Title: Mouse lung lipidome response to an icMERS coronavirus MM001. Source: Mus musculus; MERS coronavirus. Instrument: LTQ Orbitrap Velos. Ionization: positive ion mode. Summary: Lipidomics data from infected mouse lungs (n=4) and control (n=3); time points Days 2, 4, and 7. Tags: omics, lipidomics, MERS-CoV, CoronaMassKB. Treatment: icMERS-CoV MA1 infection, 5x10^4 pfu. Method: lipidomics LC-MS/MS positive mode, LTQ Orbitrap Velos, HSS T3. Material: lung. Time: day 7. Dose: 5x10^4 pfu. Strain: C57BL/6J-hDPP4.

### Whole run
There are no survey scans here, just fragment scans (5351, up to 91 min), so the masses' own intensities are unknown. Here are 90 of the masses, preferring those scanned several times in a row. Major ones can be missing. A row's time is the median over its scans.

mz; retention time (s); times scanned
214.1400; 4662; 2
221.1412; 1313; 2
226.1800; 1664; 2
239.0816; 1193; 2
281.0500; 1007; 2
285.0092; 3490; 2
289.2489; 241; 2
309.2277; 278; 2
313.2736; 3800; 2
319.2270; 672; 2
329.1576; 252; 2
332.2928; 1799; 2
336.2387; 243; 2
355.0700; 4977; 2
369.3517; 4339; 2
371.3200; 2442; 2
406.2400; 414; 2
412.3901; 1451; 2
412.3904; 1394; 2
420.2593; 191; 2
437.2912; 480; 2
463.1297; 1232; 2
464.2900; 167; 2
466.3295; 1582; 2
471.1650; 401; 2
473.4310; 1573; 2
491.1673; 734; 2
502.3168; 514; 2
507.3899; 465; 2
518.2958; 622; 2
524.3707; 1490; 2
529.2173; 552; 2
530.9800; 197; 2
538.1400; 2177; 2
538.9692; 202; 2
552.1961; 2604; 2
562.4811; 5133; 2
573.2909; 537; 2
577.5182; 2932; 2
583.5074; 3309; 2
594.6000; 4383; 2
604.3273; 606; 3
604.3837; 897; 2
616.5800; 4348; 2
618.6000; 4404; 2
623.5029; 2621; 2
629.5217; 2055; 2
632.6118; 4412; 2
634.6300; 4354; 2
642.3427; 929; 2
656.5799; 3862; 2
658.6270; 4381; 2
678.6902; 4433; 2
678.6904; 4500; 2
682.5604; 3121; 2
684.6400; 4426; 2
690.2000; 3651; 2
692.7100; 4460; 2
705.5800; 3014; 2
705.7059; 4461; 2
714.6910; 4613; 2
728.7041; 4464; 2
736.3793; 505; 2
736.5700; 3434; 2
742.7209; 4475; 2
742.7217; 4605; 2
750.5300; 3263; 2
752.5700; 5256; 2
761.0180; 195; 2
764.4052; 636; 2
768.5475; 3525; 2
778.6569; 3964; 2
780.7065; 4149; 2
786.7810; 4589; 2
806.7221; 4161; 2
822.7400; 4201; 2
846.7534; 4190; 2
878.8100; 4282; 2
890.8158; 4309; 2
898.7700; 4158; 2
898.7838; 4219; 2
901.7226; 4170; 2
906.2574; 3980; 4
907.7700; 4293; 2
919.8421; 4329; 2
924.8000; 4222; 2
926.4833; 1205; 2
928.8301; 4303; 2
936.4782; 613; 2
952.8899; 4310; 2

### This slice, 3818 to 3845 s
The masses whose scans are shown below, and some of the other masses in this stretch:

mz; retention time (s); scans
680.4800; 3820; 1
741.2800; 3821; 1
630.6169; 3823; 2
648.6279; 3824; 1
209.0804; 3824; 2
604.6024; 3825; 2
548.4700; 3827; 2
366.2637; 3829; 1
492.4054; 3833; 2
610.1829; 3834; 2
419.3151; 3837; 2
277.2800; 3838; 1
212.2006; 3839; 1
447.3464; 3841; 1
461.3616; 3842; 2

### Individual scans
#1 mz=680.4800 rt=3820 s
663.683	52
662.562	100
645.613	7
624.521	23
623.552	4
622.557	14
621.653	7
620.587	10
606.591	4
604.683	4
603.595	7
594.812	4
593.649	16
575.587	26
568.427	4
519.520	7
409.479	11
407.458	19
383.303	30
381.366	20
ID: Ion formula probably C42H67NO4P+. This ion alone may not settle the call.

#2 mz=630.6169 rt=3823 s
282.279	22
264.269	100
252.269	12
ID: Lipid: Cer 18:1;O2/24:1 (C42H81NO3, [M+H-H2O]+).
Peaks:
m/z 252.269 C17H34N+
m/z 264.269 C18H34N+
m/z 282.279 C18H36NO+

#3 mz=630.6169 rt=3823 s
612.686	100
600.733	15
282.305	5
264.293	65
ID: The ion is C42H80NO2+. This scan alone may not settle the call. Some main peaks are unassigned, so the spectrum may be mixed.

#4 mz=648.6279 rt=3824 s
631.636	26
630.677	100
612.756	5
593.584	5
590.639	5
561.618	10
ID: Ion formula probably C42H82NO3+. Some main peaks are unassigned, so the spectrum may be mixed.

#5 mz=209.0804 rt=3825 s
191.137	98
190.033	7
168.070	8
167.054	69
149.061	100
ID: Ion formula probably C11H13O4+. Some main peaks are unassigned, so the spectrum may be mixed.

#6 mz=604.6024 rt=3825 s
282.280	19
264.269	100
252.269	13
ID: Lipid: Cer 18:1;O2/22:0 (C40H79NO3, [M+H-H2O]+). Double-bond positions are not determined.
Peaks:
m/z 252.269 C17H34N+
m/z 264.269 C18H34N+
m/z 282.280 C18H36NO+

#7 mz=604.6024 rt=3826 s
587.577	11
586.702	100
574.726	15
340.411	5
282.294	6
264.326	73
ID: The ion is C40H78NO2+. This scan alone may not settle the call. Some main peaks are unassigned, so the spectrum may be mixed.

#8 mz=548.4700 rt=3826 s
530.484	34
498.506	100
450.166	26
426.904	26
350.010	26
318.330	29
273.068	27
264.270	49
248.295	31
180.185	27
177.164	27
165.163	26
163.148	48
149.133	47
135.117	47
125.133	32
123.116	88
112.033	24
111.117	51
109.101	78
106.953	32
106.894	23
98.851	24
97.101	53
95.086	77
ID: Small ions: 165.163 C12H21+, 163.148 C12H19+, 149.133 C11H17+, 135.117 C10H15+, 125.133 C9H17+, 123.116 C9H15+, 111.117 C8H15+, 109.101 C8H13+, 97.101 C7H13+, 95.086 C7H11+. No confident formula. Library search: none.

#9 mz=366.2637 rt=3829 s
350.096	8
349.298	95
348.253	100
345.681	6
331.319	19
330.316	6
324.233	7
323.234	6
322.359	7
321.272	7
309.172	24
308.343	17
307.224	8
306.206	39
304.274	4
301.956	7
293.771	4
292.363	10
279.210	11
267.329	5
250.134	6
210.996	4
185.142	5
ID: Ion formula probably C21H36NO4+.

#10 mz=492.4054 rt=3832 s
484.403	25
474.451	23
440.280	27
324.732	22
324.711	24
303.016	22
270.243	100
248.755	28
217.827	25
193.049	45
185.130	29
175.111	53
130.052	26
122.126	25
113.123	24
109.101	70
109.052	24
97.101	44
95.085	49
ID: Small ions: 109.101 C8H13+, 97.101 C7H13+, 95.085 C7H11+. Formula candidates: C30H54NO4+, score 0.27. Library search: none.

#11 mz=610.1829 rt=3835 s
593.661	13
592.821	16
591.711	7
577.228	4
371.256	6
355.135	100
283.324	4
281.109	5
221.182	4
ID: Likely siloxane background ion. This scan alone may not settle the call.

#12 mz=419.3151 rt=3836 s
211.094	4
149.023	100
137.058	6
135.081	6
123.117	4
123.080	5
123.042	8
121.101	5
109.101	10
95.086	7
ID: [M+H]+ of C26H42O4; a weak lead is Diisononyl phthalate, CC(C)CCCCCCOC(=O)c1ccccc1C(=O)OCCCCCCC(C)C or something close to it. Class: Benzene and substituted derivatives.
Peaks:
m/z 95.086 C7H11+
m/z 109.101 C8H13+
m/z 121.101 C9H13+
m/z 123.080 C8H11O+
m/z 123.117 C9H15+
m/z 135.081 C9H11O+
m/z 149.023 C8H5O3+

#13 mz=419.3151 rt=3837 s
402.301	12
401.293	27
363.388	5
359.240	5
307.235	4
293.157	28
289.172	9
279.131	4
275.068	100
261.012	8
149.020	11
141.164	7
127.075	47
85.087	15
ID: Ion formula probably C26H43O4+. Some main peaks are unassigned, so the spectrum may be mixed.

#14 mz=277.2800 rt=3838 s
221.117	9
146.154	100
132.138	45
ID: No confident formula. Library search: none.

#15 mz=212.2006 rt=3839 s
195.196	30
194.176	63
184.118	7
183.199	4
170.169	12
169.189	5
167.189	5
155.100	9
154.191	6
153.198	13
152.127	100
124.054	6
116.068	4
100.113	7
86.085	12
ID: Ion formula probably C13H26NO+. Some main peaks are unassigned, so the spectrum may be mixed.

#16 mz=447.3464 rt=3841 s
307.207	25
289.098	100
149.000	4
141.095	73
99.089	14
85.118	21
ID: Ion formula probably C28H47O4+. Some main peaks are unassigned, so the spectrum may be mixed.

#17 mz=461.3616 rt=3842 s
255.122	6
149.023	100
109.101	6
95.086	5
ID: Ion C29H49O4+, likely [M+H]+ of C29H48O4; structure open. Class: Benzene and substituted derivatives.
Peaks:
m/z 95.086 C7H11+
m/z 109.101 C8H13+
m/z 149.023 C8H5O3+
Chance of each structure for C29H48O4 [M+H]+:
1-O-decyl 2-O-undecyl benzene-1,2-dicarboxylate, CCCCCCCCCCCOC(=O)c1ccccc1C(=O)OCCCCCCCCCC 0.16
2-henicosoxycarbonylbenzoic acid, CCCCCCCCCCCCCCCCCCCCCOC(=O)c1ccccc1C(=O)O 0.10
2-O-heptan-2-yl 1-O-tetradecyl benzene-1,2-dicarboxylate, CCCCCCCCCCCCCCOC(=O)c1ccccc1C(=O)OC(C)CCCCC 0.03
not listed 0.71

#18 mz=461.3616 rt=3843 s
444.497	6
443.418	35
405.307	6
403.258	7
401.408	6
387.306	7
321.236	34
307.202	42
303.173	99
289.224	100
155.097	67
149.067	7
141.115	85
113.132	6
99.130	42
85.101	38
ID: The ion is C29H49O4+. This scan alone may not settle the call. Some main peaks are unassigned, so the spectrum may be mixed.

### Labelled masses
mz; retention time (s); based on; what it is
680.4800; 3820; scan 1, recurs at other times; tentatively C42H67NO4P+ (perhaps background, or a peak's tail)
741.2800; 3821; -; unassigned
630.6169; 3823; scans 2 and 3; Cer 18:1;O2/24:1, C42H81NO3 [M+H-H2O]+
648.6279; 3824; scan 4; tentatively C42H82NO3+ (the spectrum may be mixed)
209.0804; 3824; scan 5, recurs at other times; tentatively C11H13O4+ (the spectrum may be mixed) (perhaps background, or a peak's tail)
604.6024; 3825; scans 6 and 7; Cer 18:1;O2/22:0, C40H79NO3 [M+H-H2O]+
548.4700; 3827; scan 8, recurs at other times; unassigned (perhaps background, or a peak's tail)
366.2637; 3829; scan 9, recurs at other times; tentatively C21H36NO4+ (perhaps background, or a peak's tail)
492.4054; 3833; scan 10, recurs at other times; unassigned (perhaps background, or a peak's tail)
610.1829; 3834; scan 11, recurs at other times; probably a siloxane background ion (perhaps background, or a peak's tail)
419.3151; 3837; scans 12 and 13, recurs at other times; tentatively Diisononyl phthalate or an isomer, C26H42O4 [M+H]+, usually a lab contaminant (perhaps background, or a peak's tail)
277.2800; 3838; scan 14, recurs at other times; unassigned (perhaps background, or a peak's tail)
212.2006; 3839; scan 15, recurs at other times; tentatively C13H26NO+ (the spectrum may be mixed) (perhaps background, or a peak's tail)
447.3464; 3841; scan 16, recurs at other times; tentatively C28H47O4+ (the spectrum may be mixed) (perhaps background, or a peak's tail)
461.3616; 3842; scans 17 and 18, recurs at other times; probably C29H48O4 [M+H]+ (perhaps background, or a peak's tail)